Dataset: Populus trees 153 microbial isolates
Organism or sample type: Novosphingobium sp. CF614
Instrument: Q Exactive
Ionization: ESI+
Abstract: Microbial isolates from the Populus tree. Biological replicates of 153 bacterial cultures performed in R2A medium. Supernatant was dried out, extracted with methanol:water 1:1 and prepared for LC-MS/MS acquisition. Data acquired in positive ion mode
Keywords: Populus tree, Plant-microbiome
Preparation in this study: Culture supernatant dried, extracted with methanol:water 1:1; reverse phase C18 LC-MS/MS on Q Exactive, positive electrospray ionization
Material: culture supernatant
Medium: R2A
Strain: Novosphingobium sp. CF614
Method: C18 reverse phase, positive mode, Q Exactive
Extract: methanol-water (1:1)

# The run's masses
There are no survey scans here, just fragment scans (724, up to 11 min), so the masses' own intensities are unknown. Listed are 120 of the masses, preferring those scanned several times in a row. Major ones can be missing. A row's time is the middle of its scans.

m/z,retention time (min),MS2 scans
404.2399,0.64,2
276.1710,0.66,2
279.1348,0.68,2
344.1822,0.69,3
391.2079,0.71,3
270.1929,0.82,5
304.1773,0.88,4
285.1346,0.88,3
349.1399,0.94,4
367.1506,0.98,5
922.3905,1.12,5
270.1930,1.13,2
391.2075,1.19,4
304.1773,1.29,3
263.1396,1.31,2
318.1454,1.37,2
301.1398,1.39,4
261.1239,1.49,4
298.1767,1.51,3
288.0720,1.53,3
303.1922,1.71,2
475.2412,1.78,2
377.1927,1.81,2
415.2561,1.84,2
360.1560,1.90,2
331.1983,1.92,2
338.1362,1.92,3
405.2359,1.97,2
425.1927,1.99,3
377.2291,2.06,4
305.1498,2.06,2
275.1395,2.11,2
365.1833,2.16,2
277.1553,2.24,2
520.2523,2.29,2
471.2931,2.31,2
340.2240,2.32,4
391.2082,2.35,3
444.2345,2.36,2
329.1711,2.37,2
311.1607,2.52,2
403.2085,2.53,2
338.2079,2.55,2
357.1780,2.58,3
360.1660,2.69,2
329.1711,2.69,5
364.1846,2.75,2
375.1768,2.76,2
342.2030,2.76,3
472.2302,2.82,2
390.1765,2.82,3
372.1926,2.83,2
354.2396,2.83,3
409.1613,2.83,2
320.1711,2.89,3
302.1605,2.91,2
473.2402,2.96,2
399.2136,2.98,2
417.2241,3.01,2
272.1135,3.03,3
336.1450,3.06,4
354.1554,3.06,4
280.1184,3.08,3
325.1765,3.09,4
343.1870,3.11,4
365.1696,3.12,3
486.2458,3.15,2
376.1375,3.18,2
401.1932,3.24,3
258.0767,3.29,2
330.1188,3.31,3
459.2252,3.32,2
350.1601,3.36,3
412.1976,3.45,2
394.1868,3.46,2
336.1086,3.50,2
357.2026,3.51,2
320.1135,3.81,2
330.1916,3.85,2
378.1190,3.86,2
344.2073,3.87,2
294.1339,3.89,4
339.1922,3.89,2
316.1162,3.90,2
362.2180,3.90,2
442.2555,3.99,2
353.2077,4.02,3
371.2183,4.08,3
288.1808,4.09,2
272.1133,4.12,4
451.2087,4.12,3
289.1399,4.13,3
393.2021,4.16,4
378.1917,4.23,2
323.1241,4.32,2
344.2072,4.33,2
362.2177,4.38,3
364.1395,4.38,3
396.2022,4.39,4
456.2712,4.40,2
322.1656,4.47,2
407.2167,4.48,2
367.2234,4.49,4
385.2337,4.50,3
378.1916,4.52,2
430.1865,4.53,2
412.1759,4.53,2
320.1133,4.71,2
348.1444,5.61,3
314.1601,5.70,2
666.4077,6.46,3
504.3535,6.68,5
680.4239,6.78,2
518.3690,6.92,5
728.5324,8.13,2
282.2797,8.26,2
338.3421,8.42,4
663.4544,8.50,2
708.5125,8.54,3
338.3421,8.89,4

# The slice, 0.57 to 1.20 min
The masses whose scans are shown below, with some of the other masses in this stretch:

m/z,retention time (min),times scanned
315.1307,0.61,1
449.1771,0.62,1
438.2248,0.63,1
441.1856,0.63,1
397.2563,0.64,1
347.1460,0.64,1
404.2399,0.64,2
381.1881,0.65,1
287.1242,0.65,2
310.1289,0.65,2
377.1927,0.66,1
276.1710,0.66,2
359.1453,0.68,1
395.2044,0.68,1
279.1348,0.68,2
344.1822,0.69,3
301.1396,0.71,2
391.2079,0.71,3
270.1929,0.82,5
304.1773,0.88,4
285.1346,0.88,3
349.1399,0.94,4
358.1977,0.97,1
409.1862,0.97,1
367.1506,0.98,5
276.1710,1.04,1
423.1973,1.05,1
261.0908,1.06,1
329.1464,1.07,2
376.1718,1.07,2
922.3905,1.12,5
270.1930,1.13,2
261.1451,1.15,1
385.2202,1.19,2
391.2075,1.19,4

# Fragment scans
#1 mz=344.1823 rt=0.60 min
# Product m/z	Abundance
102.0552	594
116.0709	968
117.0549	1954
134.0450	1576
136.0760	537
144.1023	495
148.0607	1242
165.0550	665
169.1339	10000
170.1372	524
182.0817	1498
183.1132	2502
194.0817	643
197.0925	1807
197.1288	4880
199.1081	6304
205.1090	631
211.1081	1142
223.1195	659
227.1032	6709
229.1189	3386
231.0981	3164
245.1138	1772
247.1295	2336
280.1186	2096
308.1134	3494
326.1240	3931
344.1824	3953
Tentatively Pro-Glu-Val, CC(C)C(NC(=O)C(CCC(=O)O)NC(=O)C1CCCN1)C(=O)O or a related isomer (C15H25N3O6, [M+H]+). (p = 0.52). Likely class: Carboxylic acids and derivatives.
Fragment ions: m/z 344.1824 precursor; m/z 280.1186 C14H18NO5+; m/z 247.1295 C10H19N2O5+ loss of C5H7NO; m/z 245.1138 C10H17N2O5+ loss of C5H9NO; m/z 231.0981 C9H15N2O5+; m/z 229.1189 C10H17N2O4+; m/z 227.1032 C10H15N2O4+; m/z 211.1081 C10H15N2O3+; m/z 199.1081 C9H15N2O3+; m/z 197.1288 C10H17N2O2+; m/z 197.0925 C9H13N2O3+; m/z 194.0817 C10H12NO3+; m/z 183.1132 C9H15N2O2+; m/z 182.0817 C9H12NO3+; m/z 169.1339 C9H17N2O+; m/z 165.0550 C9H9O3+; m/z 148.0607 C5H10NO4+; m/z 144.1023 C7H14NO2+; m/z 136.0760 C8H10NO+; m/z 134.0450 C4H8NO4+; m/z 117.0549 C5H9O3+; m/z 116.0709 C5H10NO2+; m/z 102.0552 C4H8NO2+
Ranked candidates for C15H25N3O6 [M+H]+: Pro-Glu-Val, CC(C)C(NC(=O)C(CCC(=O)O)NC(=O)C1CCCN1)C(=O)O 0.43; not listed 0.57

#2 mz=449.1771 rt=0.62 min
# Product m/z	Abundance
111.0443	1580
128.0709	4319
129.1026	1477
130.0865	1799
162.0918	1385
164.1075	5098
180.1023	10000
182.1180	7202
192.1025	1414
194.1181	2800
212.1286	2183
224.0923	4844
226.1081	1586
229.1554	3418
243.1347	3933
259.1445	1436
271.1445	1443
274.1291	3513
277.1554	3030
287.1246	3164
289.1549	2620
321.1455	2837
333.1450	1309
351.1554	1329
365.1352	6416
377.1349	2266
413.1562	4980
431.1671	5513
Likely formula C18H28N2O11 ([M+H]+, ion C18H29N2O11+). (p = 0.90).
Fragment ions: m/z 431.1671 C18H27N2O10+ loss of H2O; m/z 413.1562 C18H25N2O9+ loss of 2 H2O; m/z 377.1349 C18H21N2O7+; m/z 365.1352 C17H21N2O7+; m/z 351.1554 C17H23N2O6+; m/z 333.1450 C17H21N2O5+; m/z 321.1455 C16H21N2O5+; m/z 289.1549 C16H21N2O3+; m/z 287.1246 C12H19N2O6+; m/z 277.1554 C15H21N2O3+; m/z 274.1291 C12H20NO6+; m/z 271.1445 C16H19N2O2+; m/z 259.1445 C15H19N2O2+; m/z 243.1347 C11H19N2O4+; m/z 229.1554 C11H21N2O3+; m/z 226.1081 C11H16NO4+; m/z 224.0923 C11H14NO4+; m/z 212.1286 C11H18NO3+; m/z 194.1181 C11H16NO2+; m/z 192.1025 C11H14NO2+; m/z 182.1180 C10H16NO2+; m/z 180.1023 C10H14NO2+; m/z 164.1075 C10H14NO+; m/z 162.0918 C10H12NO+; m/z 130.0865 C6H12NO2+; m/z 129.1026 C6H13N2O+; m/z 128.0709 C6H10NO2+; m/z 111.0443 C6H7O2+

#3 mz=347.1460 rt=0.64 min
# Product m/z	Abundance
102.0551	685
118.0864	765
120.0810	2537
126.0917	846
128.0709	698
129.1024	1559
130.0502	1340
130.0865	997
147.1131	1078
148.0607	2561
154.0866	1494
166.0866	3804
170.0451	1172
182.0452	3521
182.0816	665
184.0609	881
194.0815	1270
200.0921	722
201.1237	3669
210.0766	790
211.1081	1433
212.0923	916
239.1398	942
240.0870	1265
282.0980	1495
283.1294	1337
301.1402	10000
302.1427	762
Likely formula C14H22N2O8 ([M+H]+, ion C14H23N2O8+). (p = 0.98).
Fragment ions: m/z 301.1402 C13H21N2O6+ loss of CH2O2; m/z 283.1294 C13H19N2O5+ loss of CH2O2 + H2O; m/z 282.0980 C13H16NO6+; m/z 240.0870 C11H14NO5+; m/z 239.1398 C12H19N2O3+; m/z 212.0923 C10H14NO4+; m/z 211.1081 C10H15N2O3+; m/z 210.0766 C10H12NO4+; m/z 201.1237 C9H17N2O3+; m/z 200.0921 C9H14NO4+; m/z 194.0815 C10H12NO3+; m/z 184.0609 C8H10NO4+; m/z 182.0816 C9H12NO3+; m/z 182.0452 C8H8NO4+; m/z 170.0451 C7H8NO4+; m/z 166.0866 C9H12NO2+; m/z 154.0866 C8H12NO2+; m/z 148.0607 C5H10NO4+; m/z 147.1131 C6H15N2O2+; m/z 130.0865 C6H12NO2+; m/z 130.0502 C5H8NO3+; m/z 129.1024 C6H13N2O+; m/z 128.0709 C6H10NO2+; m/z 126.0917 C7H12NO+; m/z 120.0810 C8H10N+; m/z 118.0864 C5H12NO2+; m/z 102.0551 C4H8NO2+

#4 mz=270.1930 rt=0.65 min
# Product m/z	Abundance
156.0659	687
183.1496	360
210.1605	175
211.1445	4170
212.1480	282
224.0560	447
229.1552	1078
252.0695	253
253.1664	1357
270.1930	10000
Likely formula C12H23N5O2 ([M+H]+, ion C12H24N5O2+). (p = 0.89). Likely class: Carboxylic acids and derivatives. A better scan would help confirm this.
Fragment ions: m/z 270.1930 precursor; m/z 253.1664 C12H21N4O2+ loss of NH3; m/z 211.1445 C11H19N2O2+ loss of CH5N3; m/z 210.1605 C11H20N3O+ loss of CH4N2O; m/z 183.1496 C10H19N2O+ loss of C2H5N3O
Ranked candidates for C12H23N5O2 [M+H]+: cyclo(L-Leu-Arg), CC(C)CC1NC(=O)C(CCCNC(=N)N)NC1=O 0.23; CCC(C)C1NC(=O)C(CCCNC(=N)N)NC1=O (in silico) 0.03; not listed 0.74

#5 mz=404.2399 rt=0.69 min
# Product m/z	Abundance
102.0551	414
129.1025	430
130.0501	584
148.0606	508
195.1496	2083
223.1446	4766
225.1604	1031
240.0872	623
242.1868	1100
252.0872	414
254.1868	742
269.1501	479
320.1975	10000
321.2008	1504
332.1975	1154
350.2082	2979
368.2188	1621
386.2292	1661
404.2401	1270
Likely formula C18H33N3O7 ([M+H]+, ion C18H34N3O7+). (p = 0.80).
Fragment ions: m/z 404.2401 precursor; m/z 386.2292 C18H32N3O6+ loss of H2O; m/z 368.2188 C18H30N3O5+ loss of 2 H2O; m/z 350.2082 C18H28N3O4+ loss of 3 H2O; m/z 332.1975 C18H26N3O3+; m/z 320.1975 C17H26N3O3+; m/z 269.1501 C13H21N2O4+; m/z 254.1868 C13H24N3O2+; m/z 242.1868 C12H24N3O2+; m/z 225.1604 C12H21N2O2+; m/z 223.1446 C12H19N2O2+; m/z 195.1496 C11H19N2O+; m/z 148.0606 C5H10NO4+; m/z 130.0501 C5H8NO3+; m/z 129.1025 C6H13N2O+; m/z 102.0551 C4H8NO2+

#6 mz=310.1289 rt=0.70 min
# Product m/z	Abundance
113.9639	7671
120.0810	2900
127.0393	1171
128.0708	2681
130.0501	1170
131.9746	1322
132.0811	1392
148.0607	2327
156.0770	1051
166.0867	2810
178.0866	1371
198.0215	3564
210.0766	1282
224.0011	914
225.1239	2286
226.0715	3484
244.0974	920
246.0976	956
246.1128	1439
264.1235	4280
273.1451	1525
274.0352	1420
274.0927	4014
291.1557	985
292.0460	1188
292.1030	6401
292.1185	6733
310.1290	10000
Ion formula probably C15H20NO6+. (p = 0.88).
Fragment ions: m/z 310.1290 precursor; m/z 292.1185 C15H18NO5+ loss of H2O; m/z 264.1235 C14H18NO4+ loss of CH2O2; m/z 246.1128 C14H16NO3+ loss of CH2O2 + H2O; m/z 246.0976 C10H16NO6+ loss of C5H4; m/z 244.0974 C14H14NO3+; m/z 226.0715 C10H12NO5+ loss of C5H8O; m/z 210.0766 C10H12NO4+; m/z 178.0866 C10H12NO2+; m/z 166.0867 C9H12NO2+; m/z 148.0607 C5H10NO4+; m/z 132.0811 C9H10N+; m/z 130.0501 C5H8NO3+; m/z 128.0708 C6H10NO2+; m/z 127.0393 C6H7O3+; m/z 120.0810 C8H10N+

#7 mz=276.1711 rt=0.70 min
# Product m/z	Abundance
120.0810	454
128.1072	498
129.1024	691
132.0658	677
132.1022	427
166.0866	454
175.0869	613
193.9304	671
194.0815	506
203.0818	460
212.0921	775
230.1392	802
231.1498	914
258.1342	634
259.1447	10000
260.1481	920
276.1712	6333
Ion formula probably C15H22N3O2+. (p = 0.61).
Fragment ions: m/z 276.1712 precursor; m/z 259.1447 C15H19N2O2+ loss of NH3; m/z 231.1498 C14H19N2O+ loss of CH3NO; m/z 203.0818 C11H11N2O2+ loss of C4H11N; m/z 175.0869 C10H11N2O+; m/z 166.0866 C9H12NO2+; m/z 132.1022 C6H14NO2+; m/z 129.1024 C6H13N2O+; m/z 128.1072 C7H14NO+; m/z 120.0810 C8H10N+
Ranked candidates for C15H21N3O2 [M+H]+: 3-(4-aminobutyl)-6-benzylpiperazine-2,5-dione, NCCCCC1NC(=O)C(Cc2ccccc2)NC1=O 0.28; not listed 0.72

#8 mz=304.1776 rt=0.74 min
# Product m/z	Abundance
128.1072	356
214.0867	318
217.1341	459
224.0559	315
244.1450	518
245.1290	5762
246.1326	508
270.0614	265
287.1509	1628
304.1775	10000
Tentatively N=C(N)NCCCC1NC(=O)C(Cc2ccccc2)NC1=O or a related isomer (C15H21N5O2, [M+H]+). (p = 0.61). Likely class: Carboxylic acids and derivatives.
Fragment ions: m/z 304.1775 precursor; m/z 287.1509 C15H19N4O2+ loss of NH3; m/z 245.1290 C14H17N2O2+ loss of CH5N3; m/z 244.1450 C14H18N3O+ loss of CH4N2O; m/z 217.1341 C13H17N2O+ loss of C2H5N3O; m/z 214.0867 C13H12NO2+ loss of C2H10N4; m/z 128.1072 C7H14NO+

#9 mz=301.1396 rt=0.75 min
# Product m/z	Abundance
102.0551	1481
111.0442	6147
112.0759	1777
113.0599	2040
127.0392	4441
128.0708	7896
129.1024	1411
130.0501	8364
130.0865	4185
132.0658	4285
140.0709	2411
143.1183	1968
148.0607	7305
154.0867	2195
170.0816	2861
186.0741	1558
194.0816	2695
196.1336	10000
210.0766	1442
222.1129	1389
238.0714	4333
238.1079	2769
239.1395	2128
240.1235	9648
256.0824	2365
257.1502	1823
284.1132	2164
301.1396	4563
Composition C13H21N2O6+; not identified further. (p = 0.97).
Fragment ions: m/z 301.1396 precursor; m/z 284.1132 C13H18NO6+ loss of NH3; m/z 257.1502 C12H21N2O4+ loss of CO2; m/z 256.0824 C11H14NO6+ loss of C2H7N; m/z 240.1235 C12H18NO4+ loss of CH3NO2; m/z 239.1395 C12H19N2O3+ loss of CH2O3; m/z 238.1079 C12H16NO4+ loss of CH5NO2; m/z 238.0714 C11H12NO5+; m/z 222.1129 C12H16NO3+ loss of CH5NO3; m/z 210.0766 C10H12NO4+ loss of C3H9NO2; m/z 196.1336 C11H18NO2+; m/z 194.0816 C10H12NO3+; m/z 170.0816 C8H12NO3+; m/z 154.0867 C8H12NO2+; m/z 148.0607 C5H10NO4+; m/z 143.1183 C7H15N2O+; m/z 140.0709 C7H10NO2+; m/z 132.0658 C5H10NO3+; m/z 130.0865 C6H12NO2+; m/z 130.0501 C5H8NO3+; m/z 129.1024 C6H13N2O+; m/z 128.0708 C6H10NO2+; m/z 127.0392 C6H7O3+; m/z 113.0599 C6H9O2+; m/z 112.0759 C6H10NO+; m/z 111.0442 C6H7O2+; m/z 102.0551 C4H8NO2+

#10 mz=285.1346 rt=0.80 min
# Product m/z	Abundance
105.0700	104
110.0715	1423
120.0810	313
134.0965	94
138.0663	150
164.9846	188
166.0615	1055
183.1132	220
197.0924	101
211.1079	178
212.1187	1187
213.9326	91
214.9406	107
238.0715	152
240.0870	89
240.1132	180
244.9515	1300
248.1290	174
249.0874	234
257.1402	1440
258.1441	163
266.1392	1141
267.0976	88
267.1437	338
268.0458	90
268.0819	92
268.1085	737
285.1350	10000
Tentatively CYCLO(-HIS-PHE), O=C1NC(Cc2cnc[nH]2)C(=O)NC1Cc1ccccc1 or a related isomer (C15H16N4O2, [M+H]+). (p = 0.60). Likely class: Carboxylic acids and derivatives.
Fragment ions: m/z 285.1350 precursor; m/z 268.1085 C15H14N3O2+ loss of NH3; m/z 257.1402 C14H17N4O+ loss of CO; m/z 240.1132 C14H14N3O+ loss of CH3NO; m/z 212.1187 C13H14N3+ loss of C2H3NO2; m/z 166.0615 C7H8N3O2+; m/z 138.0663 C6H8N3O+; m/z 134.0965 C9H12N+; m/z 120.0810 C8H10N+; m/z 110.0715 C5H8N3+; m/z 105.0700 C8H9+

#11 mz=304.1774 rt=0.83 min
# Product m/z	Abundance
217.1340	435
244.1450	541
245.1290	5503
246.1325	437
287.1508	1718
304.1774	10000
Tentatively N=C(N)NCCCC1NC(=O)C(Cc2ccccc2)NC1=O or a related isomer (C15H21N5O2, [M+H]+). (p = 0.65). Likely class: Carboxylic acids and derivatives.
Fragment ions: m/z 304.1774 precursor; m/z 287.1508 C15H19N4O2+ loss of NH3; m/z 245.1290 C14H17N2O2+ loss of CH5N3; m/z 244.1450 C14H18N3O+ loss of CH4N2O; m/z 217.1340 C13H17N2O+ loss of C2H5N3O

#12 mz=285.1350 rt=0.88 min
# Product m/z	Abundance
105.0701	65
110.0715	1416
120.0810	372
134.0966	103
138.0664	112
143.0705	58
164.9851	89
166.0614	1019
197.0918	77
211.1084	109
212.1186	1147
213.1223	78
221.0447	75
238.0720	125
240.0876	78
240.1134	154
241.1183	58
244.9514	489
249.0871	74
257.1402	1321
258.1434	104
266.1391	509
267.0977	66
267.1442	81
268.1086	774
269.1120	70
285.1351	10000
Tentatively CYCLO(-HIS-PHE), O=C1NC(Cc2cnc[nH]2)C(=O)NC1Cc1ccccc1 or a related isomer (C15H16N4O2, [M+H]+). (p = 0.63). Likely class: Carboxylic acids and derivatives.
Fragment ions: m/z 285.1351 precursor; m/z 268.1086 C15H14N3O2+ loss of NH3; m/z 257.1402 C14H17N4O+ loss of CO; m/z 240.1134 C14H14N3O+ loss of CH3NO; m/z 212.1186 C13H14N3+ loss of C2H3NO2; m/z 166.0614 C7H8N3O2+; m/z 138.0664 C6H8N3O+; m/z 134.0966 C9H12N+; m/z 120.0810 C8H10N+; m/z 110.0715 C5H8N3+; m/z 105.0701 C8H9+

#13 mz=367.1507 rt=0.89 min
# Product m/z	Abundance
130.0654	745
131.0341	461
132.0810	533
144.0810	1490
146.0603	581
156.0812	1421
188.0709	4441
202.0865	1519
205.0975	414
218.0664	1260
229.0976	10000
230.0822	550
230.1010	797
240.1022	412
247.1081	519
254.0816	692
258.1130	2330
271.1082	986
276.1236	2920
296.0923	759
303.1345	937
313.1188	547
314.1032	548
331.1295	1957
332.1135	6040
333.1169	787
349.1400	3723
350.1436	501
Likely 1-beta-D-Glucopyranosyl-L-tryptophan, NC(Cc1cn(C2OC(CO)C(O)C(O)C2O)c2ccccc12)C(=O)O or a close isomer (C17H22N2O7, [M+H]+). (p = 0.84).
Fragment ions: m/z 349.1400 C17H21N2O6+ loss of H2O; m/z 332.1135 C17H18NO6+ loss of H2O + NH3; m/z 331.1295 C17H19N2O5+ loss of 2 H2O; m/z 314.1032 C17H16NO5+ loss of 2 H2O + NH3; m/z 313.1188 C17H17N2O4+ loss of 3 H2O; m/z 303.1345 C16H19N2O4+ loss of CH2O2 + H2O; m/z 296.0923 C17H14NO4+; m/z 276.1236 C15H18NO4+ loss of C2H5NO3; m/z 271.1082 C15H15N2O3+; m/z 258.1130 C15H16NO3+; m/z 254.0816 C15H12NO3+; m/z 247.1081 C13H15N2O3+; m/z 240.1022 C15H14NO2+; m/z 230.0822 C13H12NO3+; m/z 229.0976 C13H13N2O2+; m/z 218.0664 C8H12NO6+; m/z 205.0975 C11H13N2O2+; m/z 202.0865 C12H12NO2+; m/z 188.0709 C11H10NO2+; m/z 156.0812 C11H10N+; m/z 146.0603 C9H8NO+; m/z 144.0810 C10H10N+; m/z 132.0810 C9H10N+; m/z 131.0341 C5H7O4+; m/z 130.0654 C9H8N+

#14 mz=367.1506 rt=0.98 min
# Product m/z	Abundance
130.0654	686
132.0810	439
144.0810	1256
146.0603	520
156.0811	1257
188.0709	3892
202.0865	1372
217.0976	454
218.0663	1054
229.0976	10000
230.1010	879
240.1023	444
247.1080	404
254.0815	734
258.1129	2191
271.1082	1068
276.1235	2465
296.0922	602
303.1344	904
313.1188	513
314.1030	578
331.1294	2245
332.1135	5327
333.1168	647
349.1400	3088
Likely 1-beta-D-Glucopyranosyl-L-tryptophan, NC(Cc1cn(C2OC(CO)C(O)C(O)C2O)c2ccccc12)C(=O)O or a close isomer (C17H22N2O7, [M+H]+). (p = 0.84).
Fragment ions: m/z 349.1400 C17H21N2O6+ loss of H2O; m/z 332.1135 C17H18NO6+ loss of H2O + NH3; m/z 331.1294 C17H19N2O5+ loss of 2 H2O; m/z 314.1030 C17H16NO5+ loss of 2 H2O + NH3; m/z 313.1188 C17H17N2O4+ loss of 3 H2O; m/z 303.1344 C16H19N2O4+ loss of CH2O2 + H2O; m/z 296.0922 C17H14NO4+; m/z 276.1235 C15H18NO4+ loss of C2H5NO3; m/z 271.1082 C15H15N2O3+; m/z 258.1129 C15H16NO3+; m/z 254.0815 C15H12NO3+; m/z 247.1080 C13H15N2O3+; m/z 240.1023 C15H14NO2+; m/z 229.0976 C13H13N2O2+; m/z 218.0663 C8H12NO6+; m/z 217.0976 C12H13N2O2+; m/z 202.0865 C12H12NO2+; m/z 188.0709 C11H10NO2+; m/z 156.0811 C11H10N+; m/z 146.0603 C9H8NO+; m/z 144.0810 C10H10N+; m/z 132.0810 C9H10N+; m/z 130.0654 C9H8N+

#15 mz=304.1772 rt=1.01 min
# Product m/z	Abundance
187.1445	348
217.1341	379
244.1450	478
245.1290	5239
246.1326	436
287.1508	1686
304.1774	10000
Tentatively N=C(N)NCCCC1NC(=O)C(Cc2ccccc2)NC1=O or a related isomer (C15H21N5O2, [M+H]+). (p = 0.64). Likely class: Carboxylic acids and derivatives.
Fragment ions: m/z 304.1774 precursor; m/z 287.1508 C15H19N4O2+ loss of NH3; m/z 245.1290 C14H17N2O2+ loss of CH5N3; m/z 244.1450 C14H18N3O+ loss of CH4N2O; m/z 217.1341 C13H17N2O+ loss of C2H5N3O; m/z 187.1445 C9H19N2O2+

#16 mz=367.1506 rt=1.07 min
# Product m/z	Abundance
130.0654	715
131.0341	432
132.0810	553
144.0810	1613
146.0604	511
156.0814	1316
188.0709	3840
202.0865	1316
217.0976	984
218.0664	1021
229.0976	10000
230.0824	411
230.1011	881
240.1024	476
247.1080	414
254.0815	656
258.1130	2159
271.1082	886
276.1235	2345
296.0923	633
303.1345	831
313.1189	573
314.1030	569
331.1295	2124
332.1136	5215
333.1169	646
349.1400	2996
Likely 1-beta-D-Glucopyranosyl-L-tryptophan, NC(Cc1cn(C2OC(CO)C(O)C(O)C2O)c2ccccc12)C(=O)O or a close isomer (C17H22N2O7, [M+H]+). (p = 0.84).
Fragment ions: m/z 349.1400 C17H21N2O6+ loss of H2O; m/z 332.1136 C17H18NO6+ loss of H2O + NH3; m/z 331.1295 C17H19N2O5+ loss of 2 H2O; m/z 314.1030 C17H16NO5+ loss of 2 H2O + NH3; m/z 313.1189 C17H17N2O4+ loss of 3 H2O; m/z 303.1345 C16H19N2O4+ loss of CH2O2 + H2O; m/z 296.0923 C17H14NO4+; m/z 276.1235 C15H18NO4+ loss of C2H5NO3; m/z 271.1082 C15H15N2O3+; m/z 258.1130 C15H16NO3+; m/z 254.0815 C15H12NO3+; m/z 247.1080 C13H15N2O3+; m/z 240.1024 C15H14NO2+; m/z 229.0976 C13H13N2O2+; m/z 218.0664 C8H12NO6+; m/z 217.0976 C12H13N2O2+; m/z 202.0865 C12H12NO2+; m/z 188.0709 C11H10NO2+; m/z 156.0814 C11H10N+; m/z 146.0604 C9H8NO+; m/z 144.0810 C10H10N+; m/z 132.0810 C9H10N+; m/z 131.0341 C5H7O4+; m/z 130.0654 C9H8N+

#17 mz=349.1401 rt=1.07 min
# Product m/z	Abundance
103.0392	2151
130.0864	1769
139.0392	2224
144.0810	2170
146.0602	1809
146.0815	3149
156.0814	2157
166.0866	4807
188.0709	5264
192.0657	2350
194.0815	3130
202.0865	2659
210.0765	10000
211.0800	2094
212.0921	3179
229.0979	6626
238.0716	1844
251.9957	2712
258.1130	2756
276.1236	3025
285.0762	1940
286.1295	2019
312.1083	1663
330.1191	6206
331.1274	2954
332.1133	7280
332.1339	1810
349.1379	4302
Appears at about the same time as scan 13, and the two masses fit one molecule, C17H22N2O7, as [M+H]+ there and [M+H-H2O]+ here. Without that clue: Tentatively O=C(O)CCCC(NC(Cc1c[nH]c2ccccc12)C(=O)O)C(=O)O or a related isomer (C17H20N2O6, [M+H]+). (p = 0.55).
Fragment ions: m/z 349.1379 precursor; m/z 332.1133 C17H18NO6+ loss of NH3; m/z 285.0762 C16H13O5+; m/z 276.1236 C15H18NO4+ loss of C2H3NO2; m/z 258.1130 C15H16NO3+ loss of C2H5NO3; m/z 238.0716 C11H12NO5+; m/z 229.0979 C13H13N2O2+; m/z 212.0921 C10H14NO4+; m/z 210.0765 C10H12NO4+; m/z 202.0865 C12H12NO2+; m/z 194.0815 C10H12NO3+; m/z 192.0657 C10H10NO3+; m/z 188.0709 C11H10NO2+; m/z 166.0866 C9H12NO2+; m/z 156.0814 C11H10N+; m/z 146.0815 C6H12NO3+; m/z 146.0602 C9H8NO+; m/z 144.0810 C10H10N+; m/z 139.0392 C7H7O3+; m/z 130.0864 C6H12NO2+; m/z 103.0392 C4H7O3+
Ranked candidates for C17H20N2O6 [M+H]+: O=C(O)CCCC(NC(Cc1c[nH]c2ccccc12)C(=O)O)C(=O)O 0.28; CC(=O)OC(C)C(NC(Cc1c[nH]c2ccccc12)C(=O)O)C(=O)O 0.05; not listed 0.67

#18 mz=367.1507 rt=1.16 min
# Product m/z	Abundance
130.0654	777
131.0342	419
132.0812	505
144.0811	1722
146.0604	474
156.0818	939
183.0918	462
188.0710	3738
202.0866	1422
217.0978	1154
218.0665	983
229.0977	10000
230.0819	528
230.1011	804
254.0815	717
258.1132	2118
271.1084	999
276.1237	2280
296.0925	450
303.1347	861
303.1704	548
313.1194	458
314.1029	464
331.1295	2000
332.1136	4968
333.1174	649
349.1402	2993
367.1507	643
Likely 1-beta-D-Glucopyranosyl-L-tryptophan, NC(Cc1cn(C2OC(CO)C(O)C(O)C2O)c2ccccc12)C(=O)O or a close isomer (C17H22N2O7, [M+H]+). (p = 0.84).
Fragment ions: m/z 367.1507 precursor; m/z 349.1402 C17H21N2O6+ loss of H2O; m/z 332.1136 C17H18NO6+ loss of H2O + NH3; m/z 331.1295 C17H19N2O5+ loss of 2 H2O; m/z 314.1029 C17H16NO5+ loss of 2 H2O + NH3; m/z 313.1194 C17H17N2O4+ loss of 3 H2O; m/z 303.1347 C16H19N2O4+ loss of CH2O2 + H2O; m/z 296.0925 C17H14NO4+; m/z 276.1237 C15H18NO4+ loss of C2H5NO3; m/z 271.1084 C15H15N2O3+; m/z 258.1132 C15H16NO3+; m/z 254.0815 C15H12NO3+; m/z 230.0819 C13H12NO3+; m/z 229.0977 C13H13N2O2+; m/z 218.0665 C8H12NO6+; m/z 217.0978 C12H13N2O2+; m/z 202.0866 C12H12NO2+; m/z 188.0710 C11H10NO2+; m/z 183.0918 C12H11N2+; m/z 156.0818 C11H10N+; m/z 146.0604 C9H8NO+; m/z 144.0811 C10H10N+; m/z 132.0812 C9H10N+; m/z 131.0342 C5H7O4+; m/z 130.0654 C9H8N+

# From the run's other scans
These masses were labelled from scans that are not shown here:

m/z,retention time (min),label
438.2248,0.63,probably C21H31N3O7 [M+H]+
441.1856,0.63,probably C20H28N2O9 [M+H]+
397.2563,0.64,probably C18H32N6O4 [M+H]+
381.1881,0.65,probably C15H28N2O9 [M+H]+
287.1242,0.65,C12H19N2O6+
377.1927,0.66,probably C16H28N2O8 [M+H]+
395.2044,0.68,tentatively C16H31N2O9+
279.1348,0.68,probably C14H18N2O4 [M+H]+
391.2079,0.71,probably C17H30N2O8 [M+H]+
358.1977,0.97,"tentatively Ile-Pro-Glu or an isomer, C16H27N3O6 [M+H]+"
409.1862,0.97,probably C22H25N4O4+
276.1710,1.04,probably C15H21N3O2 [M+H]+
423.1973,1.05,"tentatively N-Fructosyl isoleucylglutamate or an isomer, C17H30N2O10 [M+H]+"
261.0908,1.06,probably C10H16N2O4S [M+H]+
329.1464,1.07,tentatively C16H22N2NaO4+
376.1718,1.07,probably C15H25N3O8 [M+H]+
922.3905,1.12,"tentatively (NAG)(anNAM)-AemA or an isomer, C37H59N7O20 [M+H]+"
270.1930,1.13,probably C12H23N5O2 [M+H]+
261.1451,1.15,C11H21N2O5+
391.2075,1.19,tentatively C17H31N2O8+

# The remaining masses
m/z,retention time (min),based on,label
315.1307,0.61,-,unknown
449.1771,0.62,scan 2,probably C18H28N2O11 [M+H]+
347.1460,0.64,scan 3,probably C14H22N2O8 [M+H]+
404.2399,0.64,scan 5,probably C18H33N3O7 [M+H]+
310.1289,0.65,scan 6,tentatively C15H20NO6+
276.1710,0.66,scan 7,tentatively C15H22N3O2+
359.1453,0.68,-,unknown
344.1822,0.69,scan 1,"tentatively Pro-Glu-Val or an isomer, C15H25N3O6 [M+H]+"
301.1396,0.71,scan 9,C13H21N2O6+
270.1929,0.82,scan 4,probably C12H23N5O2 [M+H]+
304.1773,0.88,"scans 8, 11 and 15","tentatively N=C(N)NCCCC1NC(=O)C(Cc2ccccc2)NC1=O or an isomer, C15H21N5O2 [M+H]+"
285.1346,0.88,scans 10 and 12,"tentatively CYCLO(-HIS-PHE) or an isomer, C15H16N4O2 [M+H]+"
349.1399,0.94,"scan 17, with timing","tentatively O=C(O)CCCC(NC(Cc1c[nH]c2ccccc12)C(=O)O)C(=O)O or an isomer, C17H20N2O6 [M+H]+, though it may just be [M+H-H2O]+ of the molecule that gives 367.1506 (likely 1-beta-D-Glucopyranosyl-L-tryptophan or an isomer)"
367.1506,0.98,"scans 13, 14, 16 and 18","likely 1-beta-D-Glucopyranosyl-L-tryptophan or an isomer, C17H22N2O7 [M+H]+"
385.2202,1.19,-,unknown